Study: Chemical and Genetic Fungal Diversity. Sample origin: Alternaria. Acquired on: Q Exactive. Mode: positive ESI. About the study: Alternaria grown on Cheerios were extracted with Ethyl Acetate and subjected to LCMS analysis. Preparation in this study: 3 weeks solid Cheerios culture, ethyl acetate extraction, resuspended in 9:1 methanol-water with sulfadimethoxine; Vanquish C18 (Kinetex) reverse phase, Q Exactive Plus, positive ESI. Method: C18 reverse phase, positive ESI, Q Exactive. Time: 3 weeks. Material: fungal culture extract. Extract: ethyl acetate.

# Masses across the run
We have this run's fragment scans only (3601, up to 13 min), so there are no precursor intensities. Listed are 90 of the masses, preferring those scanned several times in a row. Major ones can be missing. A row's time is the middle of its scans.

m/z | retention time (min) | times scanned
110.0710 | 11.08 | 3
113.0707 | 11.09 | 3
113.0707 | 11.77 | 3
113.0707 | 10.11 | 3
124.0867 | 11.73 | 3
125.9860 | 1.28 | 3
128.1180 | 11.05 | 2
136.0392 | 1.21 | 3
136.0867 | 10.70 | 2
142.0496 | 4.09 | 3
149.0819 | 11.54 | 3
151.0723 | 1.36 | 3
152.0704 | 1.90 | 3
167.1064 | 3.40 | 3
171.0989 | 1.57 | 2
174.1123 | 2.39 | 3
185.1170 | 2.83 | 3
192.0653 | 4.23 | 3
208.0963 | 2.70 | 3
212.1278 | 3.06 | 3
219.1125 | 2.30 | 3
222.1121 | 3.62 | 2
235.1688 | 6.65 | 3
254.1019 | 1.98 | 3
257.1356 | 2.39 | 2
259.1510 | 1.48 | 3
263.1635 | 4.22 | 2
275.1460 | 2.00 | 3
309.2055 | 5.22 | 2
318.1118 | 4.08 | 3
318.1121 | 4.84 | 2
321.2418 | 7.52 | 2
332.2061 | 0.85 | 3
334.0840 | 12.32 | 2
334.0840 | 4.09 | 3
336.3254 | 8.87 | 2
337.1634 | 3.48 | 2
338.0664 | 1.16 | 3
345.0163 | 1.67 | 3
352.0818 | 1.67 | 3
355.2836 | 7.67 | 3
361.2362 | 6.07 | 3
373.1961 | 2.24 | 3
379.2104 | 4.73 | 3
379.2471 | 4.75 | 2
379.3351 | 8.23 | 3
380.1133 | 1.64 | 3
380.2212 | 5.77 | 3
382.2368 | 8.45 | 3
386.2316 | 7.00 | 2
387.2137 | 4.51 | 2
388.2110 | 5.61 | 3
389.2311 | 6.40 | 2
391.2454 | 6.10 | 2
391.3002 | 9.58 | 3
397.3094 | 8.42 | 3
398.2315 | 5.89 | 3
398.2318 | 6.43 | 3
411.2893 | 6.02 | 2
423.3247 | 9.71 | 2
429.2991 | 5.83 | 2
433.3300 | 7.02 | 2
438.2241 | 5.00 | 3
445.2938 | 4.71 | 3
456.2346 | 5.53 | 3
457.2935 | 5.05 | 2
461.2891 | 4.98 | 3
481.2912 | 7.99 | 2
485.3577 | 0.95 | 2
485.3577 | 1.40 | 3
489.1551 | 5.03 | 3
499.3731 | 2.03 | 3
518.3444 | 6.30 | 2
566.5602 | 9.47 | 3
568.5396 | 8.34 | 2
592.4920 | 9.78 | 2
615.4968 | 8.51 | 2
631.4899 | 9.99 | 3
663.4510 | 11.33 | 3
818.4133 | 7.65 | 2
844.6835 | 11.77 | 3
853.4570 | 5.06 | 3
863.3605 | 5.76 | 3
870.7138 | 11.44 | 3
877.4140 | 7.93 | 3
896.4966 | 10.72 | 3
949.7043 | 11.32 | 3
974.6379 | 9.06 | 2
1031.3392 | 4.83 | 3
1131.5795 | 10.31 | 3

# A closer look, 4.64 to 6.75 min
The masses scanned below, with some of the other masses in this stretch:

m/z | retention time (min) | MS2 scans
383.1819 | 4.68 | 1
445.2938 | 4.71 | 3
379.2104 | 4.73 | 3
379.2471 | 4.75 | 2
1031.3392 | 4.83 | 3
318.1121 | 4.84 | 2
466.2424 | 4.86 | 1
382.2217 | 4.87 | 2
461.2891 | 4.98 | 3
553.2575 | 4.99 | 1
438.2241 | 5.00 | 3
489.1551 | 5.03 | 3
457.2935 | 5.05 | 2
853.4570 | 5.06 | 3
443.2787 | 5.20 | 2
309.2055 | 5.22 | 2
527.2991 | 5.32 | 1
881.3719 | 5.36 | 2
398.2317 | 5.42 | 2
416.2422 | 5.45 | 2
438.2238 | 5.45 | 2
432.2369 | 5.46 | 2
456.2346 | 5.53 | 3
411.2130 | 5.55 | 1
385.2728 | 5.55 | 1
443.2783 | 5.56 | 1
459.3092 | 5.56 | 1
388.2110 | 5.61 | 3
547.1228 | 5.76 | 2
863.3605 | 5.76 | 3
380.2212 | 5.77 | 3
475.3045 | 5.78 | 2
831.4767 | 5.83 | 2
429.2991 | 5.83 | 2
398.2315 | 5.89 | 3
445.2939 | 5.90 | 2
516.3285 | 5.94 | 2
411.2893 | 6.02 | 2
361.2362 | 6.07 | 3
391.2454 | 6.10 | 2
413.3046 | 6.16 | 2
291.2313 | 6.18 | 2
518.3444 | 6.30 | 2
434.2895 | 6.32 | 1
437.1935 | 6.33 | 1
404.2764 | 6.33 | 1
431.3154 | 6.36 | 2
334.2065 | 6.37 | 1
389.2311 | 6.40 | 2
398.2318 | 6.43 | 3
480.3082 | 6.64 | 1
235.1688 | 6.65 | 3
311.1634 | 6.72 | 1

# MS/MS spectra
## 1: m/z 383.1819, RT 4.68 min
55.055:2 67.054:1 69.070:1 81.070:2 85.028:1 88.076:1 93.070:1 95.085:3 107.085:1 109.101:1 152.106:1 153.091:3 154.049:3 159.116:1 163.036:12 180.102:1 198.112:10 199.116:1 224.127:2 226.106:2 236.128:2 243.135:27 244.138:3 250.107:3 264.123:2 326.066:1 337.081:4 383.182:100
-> Ion C21H28NaO5+, likely [M+Na]+ of C21H28O5; structure open. (p = 0.97).
Annotated peaks: 383.182 C21H28NaO5+ (precursor); 243.135 C14H20NaO2+; 163.036 C7H8NaO3+; 159.116 C12H15+; 153.091 C9H13O2+; 109.101 C8H13+; 107.085 C8H11+; 95.085 C7H11+; 93.070 C7H9+; 85.028 C4H5O2+; 81.070 C6H9+; 69.070 C5H9+; 67.054 C5H7+; 55.055 C4H7+

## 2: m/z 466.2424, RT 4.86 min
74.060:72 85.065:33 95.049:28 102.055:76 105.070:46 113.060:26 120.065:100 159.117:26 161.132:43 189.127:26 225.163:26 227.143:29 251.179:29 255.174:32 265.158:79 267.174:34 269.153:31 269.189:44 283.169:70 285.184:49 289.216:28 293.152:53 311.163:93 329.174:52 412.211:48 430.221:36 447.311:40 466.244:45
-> Ion C24H36NO8+, likely [M+H]+ of C24H35NO8; structure open. (p = 0.91).
Annotated peaks: 466.244 C24H36NO8+ (precursor); 430.221 C24H32NO6+ (loss of 2 H2O); 412.211 C24H30NO5+ (loss of 3 H2O); 329.174 C20H25O4+; 289.216 C19H29O2+; 285.184 C19H25O2+; 283.169 C19H23O2+; 269.189 C19H25O+; 269.153 C18H21O2+; 267.174 C19H23O+; 255.174 C18H23O+; 251.179 C19H23+; 227.143 C16H19O+; 225.163 C17H21+; 189.127 C13H17O+; 161.132 C12H17+; 159.117 C12H15+; 120.065 C4H10NO3+; 113.060 C6H9O2+; 105.070 C8H9+; 102.055 C4H8NO2+; 95.049 C6H7O+; 85.065 C5H9O+; 74.060 C3H8NO+

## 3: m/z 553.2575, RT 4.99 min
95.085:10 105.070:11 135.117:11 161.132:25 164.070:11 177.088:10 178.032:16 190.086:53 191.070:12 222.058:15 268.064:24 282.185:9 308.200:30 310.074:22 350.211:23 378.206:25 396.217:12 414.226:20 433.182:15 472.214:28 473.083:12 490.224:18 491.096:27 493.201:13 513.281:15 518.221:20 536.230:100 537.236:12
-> Ion formula probably C27H41N2O8S+. Another ion of the same compound would help confirm this. (p = 0.62).
Annotated peaks: 536.230 C27H38NO8S+ (loss of NH3); 518.221 C27H36NO7S+ (loss of H2O + NH3); 493.201 C24H33N2O7S+ (loss of C3H8O); 490.224 C26H36NO6S+ (loss of CH5NO2); 472.214 C26H34NO5S+; 414.226 C24H32NO5+; 396.217 C24H30NO4+; 378.206 C24H28NO3+; 350.211 C23H28NO2+; 310.074 C14H16NO5S+; 308.200 C21H26NO+; 282.185 C19H24NO+; 268.064 C12H14NO4S+; 222.058 C11H12NO2S+; 191.070 C11H11O3+; 190.086 C11H12NO2+; 178.032 C9H8NOS+; 164.070 C9H10NO2+; 161.132 C12H17+; 135.117 C10H15+; 105.070 C8H9+; 95.085 C7H11+

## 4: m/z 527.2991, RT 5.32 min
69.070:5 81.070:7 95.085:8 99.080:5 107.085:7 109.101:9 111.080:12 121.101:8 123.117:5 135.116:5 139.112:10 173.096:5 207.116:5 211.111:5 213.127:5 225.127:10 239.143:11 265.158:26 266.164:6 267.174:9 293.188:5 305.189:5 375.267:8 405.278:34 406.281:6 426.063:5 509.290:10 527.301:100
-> The ion is best explained as C31H43O7+.
Annotated peaks: 527.301 C31H43O7+ (precursor); 509.290 C31H41O6+ (loss of H2O); 405.278 C28H37O2+; 375.267 C27H35O+; 305.189 C22H25O+; 267.174 C19H23O+; 265.158 C19H21O+; 239.143 C17H19O+; 225.127 C16H17O+; 213.127 C15H17O+; 211.111 C15H15O+; 207.116 C16H15+; 173.096 C12H13O+; 139.112 C9H15O+; 135.116 C10H15+; 123.117 C9H15+; 121.101 C9H13+; 111.080 C7H11O+; 109.101 C8H13+; 107.085 C8H11+; 99.080 C6H11O+; 95.085 C7H11+; 81.070 C6H9+; 69.070 C5H9+

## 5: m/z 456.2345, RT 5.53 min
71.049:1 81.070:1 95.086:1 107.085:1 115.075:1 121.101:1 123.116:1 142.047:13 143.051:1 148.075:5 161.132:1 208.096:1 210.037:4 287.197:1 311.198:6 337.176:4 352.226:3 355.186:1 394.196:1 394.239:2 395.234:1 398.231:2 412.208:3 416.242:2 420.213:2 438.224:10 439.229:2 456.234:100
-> Ion C24H35NNaO6+, likely [M+Na]+ of C24H35NO6; structure open. (p = 0.94).
Annotated peaks: 456.234 C24H35NNaO6+ (precursor); 438.224 C24H33NNaO5+ (loss of H2O); 416.242 C24H34NO5+ (loss of HNaO); 412.208 C22H31NNaO5+ (loss of C2H4O); 398.231 C24H32NO4+; 355.186 C20H28NaO4+; 352.226 C23H30NO2+; 337.176 C20H26NaO3+; 311.198 C19H28NaO2+; 287.197 C17H28NaO2+; 210.037 C7H9NNaO5+; 208.096 C11H14NO3+; 161.132 C12H17+; 148.075 C9H10NO+; 142.047 C4H9NNaO3+; 123.116 C9H15+; 121.101 C9H13+; 115.075 C6H11O2+; 107.085 C8H11+; 95.086 C7H11+; 81.070 C6H9+; 71.049 C4H7O+

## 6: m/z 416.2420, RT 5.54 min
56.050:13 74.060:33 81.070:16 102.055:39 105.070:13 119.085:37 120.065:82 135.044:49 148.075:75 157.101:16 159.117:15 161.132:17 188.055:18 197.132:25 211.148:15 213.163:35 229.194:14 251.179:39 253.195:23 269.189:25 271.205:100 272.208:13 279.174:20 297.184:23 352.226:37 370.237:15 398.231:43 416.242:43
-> Ion formula C24H34NO5+; adduct and structure open. (p = 0.99).
Annotated peaks: 416.242 C24H34NO5+ (precursor); 398.231 C24H32NO4+ (loss of H2O); 370.237 C23H32NO3+ (loss of CH2O2); 352.226 C23H30NO2+ (loss of CH2O2 + H2O); 297.184 C20H25O2+; 279.174 C20H23O+; 271.205 C19H27O+; 269.189 C19H25O+; 253.195 C19H25+; 251.179 C19H23+; 229.194 C17H25+; 213.163 C16H21+; 211.148 C16H19+; 197.132 C15H17+; 188.055 C7H10NO5+; 161.132 C12H17+; 159.117 C12H15+; 157.101 C12H13+; 148.075 C9H10NO+; 135.044 C8H7O2+; 120.065 C4H10NO3+; 119.085 C9H11+; 105.070 C8H9+; 102.055 C4H8NO2+; 81.070 C6H9+; 74.060 C3H8NO+; 56.050 C3H6N+

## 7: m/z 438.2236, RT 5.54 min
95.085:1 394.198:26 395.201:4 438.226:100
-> Ion C24H33NNaO5+, likely [M+Na]+ of C24H33NO5; structure open. (p = 0.95).
Annotated peaks: 438.226 C24H33NNaO5+ (precursor); 394.198 C22H29NNaO4+ (loss of C2H4O)

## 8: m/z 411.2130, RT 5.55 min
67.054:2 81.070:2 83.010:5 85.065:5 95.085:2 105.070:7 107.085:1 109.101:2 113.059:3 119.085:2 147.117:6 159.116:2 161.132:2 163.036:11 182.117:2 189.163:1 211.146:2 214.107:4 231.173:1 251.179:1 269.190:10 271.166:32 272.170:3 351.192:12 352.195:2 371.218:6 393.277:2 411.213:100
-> Ion C23H32NaO5+, likely [M+Na]+ of C23H32O5; structure open. (p = 0.93).
Annotated peaks: 411.213 C23H32NaO5+ (precursor); 351.192 C21H28NaO3+ (loss of C2H4O2); 271.166 C16H24NaO2+; 269.190 C19H25O+; 251.179 C19H23+; 231.173 C14H24NaO+; 189.163 C14H21+; 163.036 C7H8NaO3+; 161.132 C12H17+; 159.116 C12H15+; 147.117 C11H15+; 119.085 C9H11+; 113.059 C6H9O2+; 109.101 C8H13+; 107.085 C8H11+; 105.070 C8H9+; 95.085 C7H11+; 85.065 C5H9O+; 83.010 C2H4NaO2+; 81.070 C6H9+; 67.054 C5H7+

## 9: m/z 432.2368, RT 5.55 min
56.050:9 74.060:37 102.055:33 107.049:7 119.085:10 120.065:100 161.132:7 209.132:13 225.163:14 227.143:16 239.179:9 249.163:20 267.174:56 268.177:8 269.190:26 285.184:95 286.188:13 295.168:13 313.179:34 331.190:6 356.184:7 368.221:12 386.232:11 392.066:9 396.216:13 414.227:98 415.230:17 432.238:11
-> Ion C24H34NO6+, likely [M+H]+ of C24H33NO6; structure open. (p = 0.70).
Annotated peaks: 432.238 C24H34NO6+ (precursor); 414.227 C24H32NO5+ (loss of H2O); 396.216 C24H30NO4+ (loss of 2 H2O); 386.232 C23H32NO4+ (loss of CH2O2); 368.221 C23H30NO3+ (loss of CH2O2 + H2O); 356.184 C21H26NO4+ (loss of C3H8O2); 331.190 C20H27O4+; 313.179 C20H25O3+; 295.168 C20H23O2+; 285.184 C19H25O2+; 269.190 C19H25O+; 267.174 C19H23O+; 249.163 C19H21+; 239.179 C18H23+; 227.143 C16H19O+; 225.163 C17H21+; 209.132 C16H17+; 161.132 C12H17+; 120.065 C4H10NO3+; 119.085 C9H11+; 107.049 C7H7O+; 102.055 C4H8NO2+; 74.060 C3H8NO+; 56.050 C3H6N+

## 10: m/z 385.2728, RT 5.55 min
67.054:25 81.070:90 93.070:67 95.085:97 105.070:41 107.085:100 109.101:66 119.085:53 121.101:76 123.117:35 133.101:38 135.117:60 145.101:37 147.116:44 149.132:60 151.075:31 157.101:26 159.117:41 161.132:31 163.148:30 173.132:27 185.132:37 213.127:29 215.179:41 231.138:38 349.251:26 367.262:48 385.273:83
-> Ion formula C25H37O3+; adduct and structure open. (p = 1.00).
Annotated peaks: 385.273 C25H37O3+ (precursor); 367.262 C25H35O2+ (loss of H2O); 349.251 C25H33O+ (loss of 2 H2O); 231.138 C15H19O2+; 215.179 C16H23+; 213.127 C15H17O+; 185.132 C14H17+; 173.132 C13H17+; 163.148 C12H19+; 161.132 C12H17+; 159.117 C12H15+; 157.101 C12H13+; 151.075 C9H11O2+; 149.132 C11H17+; 147.116 C11H15+; 145.101 C11H13+; 135.117 C10H15+; 133.101 C10H13+; 123.117 C9H15+; 121.101 C9H13+; 119.085 C9H11+; 109.101 C8H13+; 107.085 C8H11+; 105.070 C8H9+; 95.085 C7H11+; 93.070 C7H9+; 81.070 C6H9+; 67.054 C5H7+

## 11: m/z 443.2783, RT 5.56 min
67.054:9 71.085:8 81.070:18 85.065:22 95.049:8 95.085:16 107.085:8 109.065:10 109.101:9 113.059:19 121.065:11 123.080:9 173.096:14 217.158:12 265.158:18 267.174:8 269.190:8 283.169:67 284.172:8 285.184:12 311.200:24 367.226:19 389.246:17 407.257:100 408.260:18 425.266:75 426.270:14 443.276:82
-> Ion formula C27H39O5+; adduct and structure open. (p = 1.00).
Annotated peaks: 443.276 C27H39O5+ (precursor); 425.266 C27H37O4+ (loss of H2O); 407.257 C27H35O3+ (loss of 2 H2O); 389.246 C27H33O2+ (loss of 3 H2O); 367.226 C24H31O3+ (loss of C3H8O2); 311.200 C21H27O2+; 285.184 C19H25O2+; 283.169 C19H23O2+; 269.190 C19H25O+; 267.174 C19H23O+; 265.158 C19H21O+; 217.158 C15H21O+; 173.096 C12H13O+; 123.080 C8H11O+; 121.065 C8H9O+; 113.059 C6H9O2+; 109.101 C8H13+; 109.065 C7H9O+; 107.085 C8H11+; 95.085 C7H11+; 95.049 C6H7O+; 85.065 C5H9O+; 81.070 C6H9+; 71.085 C5H11+; 67.054 C5H7+

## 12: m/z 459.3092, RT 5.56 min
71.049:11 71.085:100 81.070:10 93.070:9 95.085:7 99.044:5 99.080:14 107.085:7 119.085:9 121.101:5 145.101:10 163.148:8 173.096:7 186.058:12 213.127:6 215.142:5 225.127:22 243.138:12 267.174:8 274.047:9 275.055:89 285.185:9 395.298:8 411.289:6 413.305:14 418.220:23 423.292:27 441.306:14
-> Ion formula C28H43O5+; adduct and structure open. (p = 0.94).
Annotated peaks: 413.305 C27H41O3+ (loss of CH2O2); 411.289 C27H39O3+ (loss of CH4O2); 285.185 C19H25O2+; 267.174 C19H23O+; 243.138 C16H19O2+; 225.127 C16H17O+; 215.142 C15H19O+; 213.127 C15H17O+; 173.096 C12H13O+; 163.148 C12H19+; 145.101 C11H13+; 121.101 C9H13+; 119.085 C9H11+; 107.085 C8H11+; 99.080 C6H11O+; 99.044 C5H7O2+; 95.085 C7H11+; 93.070 C7H9+; 81.070 C6H9+; 71.085 C5H11+; 71.049 C4H7O+

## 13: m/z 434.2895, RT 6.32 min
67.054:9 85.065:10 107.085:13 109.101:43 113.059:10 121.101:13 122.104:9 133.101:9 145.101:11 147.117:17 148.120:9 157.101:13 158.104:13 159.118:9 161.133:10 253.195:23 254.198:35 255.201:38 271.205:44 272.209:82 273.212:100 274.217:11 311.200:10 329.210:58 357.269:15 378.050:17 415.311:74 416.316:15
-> Ion formula C25H40NO5+; adduct and structure open. A better scan would help confirm this.

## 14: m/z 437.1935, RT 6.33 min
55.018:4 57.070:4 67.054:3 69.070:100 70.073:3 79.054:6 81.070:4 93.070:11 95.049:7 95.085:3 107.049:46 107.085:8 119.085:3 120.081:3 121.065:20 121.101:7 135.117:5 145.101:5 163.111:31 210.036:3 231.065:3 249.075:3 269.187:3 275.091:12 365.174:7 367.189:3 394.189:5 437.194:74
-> Ion formula probably C26H29O6+. (p = 0.56).
Annotated peaks: 437.194 C26H29O6+ (precursor); 365.174 C23H25O4+ (loss of C3H4O2); 275.091 C15H15O5+; 163.111 C11H15O+; 145.101 C11H13+; 135.117 C10H15+; 121.101 C9H13+; 121.065 C8H9O+; 107.085 C8H11+; 107.049 C7H7O+; 95.049 C6H7O+; 93.070 C7H9+; 79.054 C6H7+; 69.070 C5H9+; 55.018 C3H3O+

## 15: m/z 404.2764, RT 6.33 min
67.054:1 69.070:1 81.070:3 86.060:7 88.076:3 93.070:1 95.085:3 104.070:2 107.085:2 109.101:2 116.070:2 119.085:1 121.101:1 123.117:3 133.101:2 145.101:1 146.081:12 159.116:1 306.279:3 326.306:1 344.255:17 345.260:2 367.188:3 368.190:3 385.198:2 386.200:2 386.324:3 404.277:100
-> Ion formula probably C22H39NNaO4+. Another ion of the same compound would help confirm this. (p = 0.69).
Annotated peaks: 404.277 C22H39NNaO4+ (precursor); 344.255 C20H35NNaO2+ (loss of C2H4O2); 306.279 C20H36NO+ (loss of C2H3NaO3); 159.116 C12H15+; 146.081 C6H12NO3+; 145.101 C11H13+; 133.101 C10H13+; 123.117 C9H15+; 121.101 C9H13+; 119.085 C9H11+; 116.070 C5H10NO2+; 109.101 C8H13+; 107.085 C8H11+; 104.070 C4H10NO2+; 95.085 C7H11+; 93.070 C7H9+; 88.076 C4H10NO+; 86.060 C4H8NO+; 81.070 C6H9+; 69.070 C5H9+; 67.054 C5H7+

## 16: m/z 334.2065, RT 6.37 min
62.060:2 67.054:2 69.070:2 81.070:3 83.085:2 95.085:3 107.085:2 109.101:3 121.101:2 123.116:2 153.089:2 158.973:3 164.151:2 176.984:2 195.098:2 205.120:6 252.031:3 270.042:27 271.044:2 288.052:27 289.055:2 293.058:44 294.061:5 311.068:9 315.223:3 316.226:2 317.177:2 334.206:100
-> By mass alone: 109.101 C8H13+, 95.085 C7H11+, 81.070 C6H9+.

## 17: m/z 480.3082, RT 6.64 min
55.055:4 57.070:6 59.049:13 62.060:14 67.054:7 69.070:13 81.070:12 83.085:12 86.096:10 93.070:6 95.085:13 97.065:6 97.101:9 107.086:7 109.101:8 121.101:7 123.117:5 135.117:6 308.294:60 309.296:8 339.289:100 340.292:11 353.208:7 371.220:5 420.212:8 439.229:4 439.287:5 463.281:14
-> Level 3: LPE 18:1 | C23H46NO7P | [M+H]+. The chain is known only by its carbons and double bonds.
Annotated peaks: 463.281 C23H44O7P+ (loss of NH3); 371.220 C16H36O7P+; 353.208 C16H34O6P+; 339.289 C21H39O3+; 308.294 C20H38NO+; 135.117 C10H15+; 123.117 C9H15+; 121.101 C9H13+; 109.101 C8H13+; 107.086 C8H11+; 97.101 C7H13+; 97.065 C6H9O+; 95.085 C7H11+; 93.070 C7H9+; 83.085 C6H11+; 81.070 C6H9+; 69.070 C5H9+; 67.054 C5H7+; 62.060 C2H8NO+; 59.049 C3H7O+; 57.070 C4H9+; 55.055 C4H7+

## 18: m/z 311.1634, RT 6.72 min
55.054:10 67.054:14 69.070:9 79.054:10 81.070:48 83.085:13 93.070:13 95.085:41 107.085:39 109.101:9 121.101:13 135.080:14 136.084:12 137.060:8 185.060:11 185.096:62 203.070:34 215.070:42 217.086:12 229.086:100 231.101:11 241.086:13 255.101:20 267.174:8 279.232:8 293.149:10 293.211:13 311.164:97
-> Ion formula C20H23O3+; adduct and structure open. (p = 1.00).
Annotated peaks: 311.164 C20H23O3+ (precursor); 267.174 C19H23O+ (loss of CO2); 255.101 C16H15O3+ (loss of C4H8); 241.086 C15H13O3+ (loss of C5H10); 231.101 C14H15O3+ (loss of C6H8); 229.086 C14H13O3+ (loss of C6H10); 217.086 C13H13O3+ (loss of C7H10); 215.070 C13H11O3+ (loss of C7H12); 203.070 C12H11O3+; 185.096 C13H13O+; 185.060 C12H9O2+; 137.060 C8H9O2+; 135.080 C9H11O+; 121.101 C9H13+; 109.101 C8H13+; 107.085 C8H11+; 95.085 C7H11+; 93.070 C7H9+; 83.085 C6H11+; 81.070 C6H9+; 79.054 C6H7+; 69.070 C5H9+; 67.054 C5H7+; 55.054 C4H7+

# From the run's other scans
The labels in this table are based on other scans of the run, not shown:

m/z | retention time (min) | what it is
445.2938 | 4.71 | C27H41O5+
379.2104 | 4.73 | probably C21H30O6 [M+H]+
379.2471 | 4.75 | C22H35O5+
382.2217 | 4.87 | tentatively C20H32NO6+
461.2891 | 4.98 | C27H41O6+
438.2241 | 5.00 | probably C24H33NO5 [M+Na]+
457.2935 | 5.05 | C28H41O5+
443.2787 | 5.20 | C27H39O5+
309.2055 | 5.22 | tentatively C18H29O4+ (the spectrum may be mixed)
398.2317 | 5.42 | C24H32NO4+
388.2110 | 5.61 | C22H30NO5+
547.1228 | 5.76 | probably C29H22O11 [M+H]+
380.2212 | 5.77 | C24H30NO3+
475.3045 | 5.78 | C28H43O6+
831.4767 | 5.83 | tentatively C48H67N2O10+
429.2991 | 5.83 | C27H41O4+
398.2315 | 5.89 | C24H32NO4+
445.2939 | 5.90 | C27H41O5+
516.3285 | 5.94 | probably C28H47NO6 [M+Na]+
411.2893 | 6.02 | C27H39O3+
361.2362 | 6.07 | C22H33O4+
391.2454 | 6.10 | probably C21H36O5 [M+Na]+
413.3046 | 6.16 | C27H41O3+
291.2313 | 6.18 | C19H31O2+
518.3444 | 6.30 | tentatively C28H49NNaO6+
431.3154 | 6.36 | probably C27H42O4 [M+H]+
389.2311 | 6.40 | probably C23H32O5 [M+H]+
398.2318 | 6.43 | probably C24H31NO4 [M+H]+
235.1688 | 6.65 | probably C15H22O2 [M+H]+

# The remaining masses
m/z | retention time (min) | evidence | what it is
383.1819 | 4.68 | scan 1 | probably C21H28O5 [M+Na]+
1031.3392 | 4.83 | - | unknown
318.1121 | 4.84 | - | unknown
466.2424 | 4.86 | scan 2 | probably C24H35NO8 [M+H]+
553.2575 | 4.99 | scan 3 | tentatively C27H41N2O8S+
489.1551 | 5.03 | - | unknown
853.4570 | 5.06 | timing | probably [2M+Na]+ of the molecule that gives 438.2241 (C24H33NO5)
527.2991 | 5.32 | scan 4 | C31H43O7+
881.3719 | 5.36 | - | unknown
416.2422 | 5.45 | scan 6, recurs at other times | C24H34NO5+ (perhaps background, or a peak's tail)
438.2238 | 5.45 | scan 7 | probably C24H33NO5 [M+Na]+
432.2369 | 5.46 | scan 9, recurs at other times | probably C24H33NO6 [M+H]+ (perhaps background, or a peak's tail)
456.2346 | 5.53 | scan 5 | probably C24H35NO6 [M+Na]+
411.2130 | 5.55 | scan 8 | probably C23H32O5 [M+Na]+
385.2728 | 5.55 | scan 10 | C25H37O3+
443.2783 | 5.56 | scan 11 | C27H39O5+
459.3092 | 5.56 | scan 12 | C28H43O5+
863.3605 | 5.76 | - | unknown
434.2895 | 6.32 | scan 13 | probably C25H40NO5+
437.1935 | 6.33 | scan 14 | tentatively C26H29O6+
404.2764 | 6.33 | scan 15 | tentatively C22H39NNaO4+
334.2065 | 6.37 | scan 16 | unknown
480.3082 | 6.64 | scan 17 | LPE 18:1, C23H46NO7P [M+H]+
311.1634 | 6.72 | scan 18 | C20H23O3+

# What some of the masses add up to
- At 5.00 min, 2 masses probably come from one molecule, C24H33NO5: 438.2241 [M+Na]+ and 853.4570 [2M+Na]+.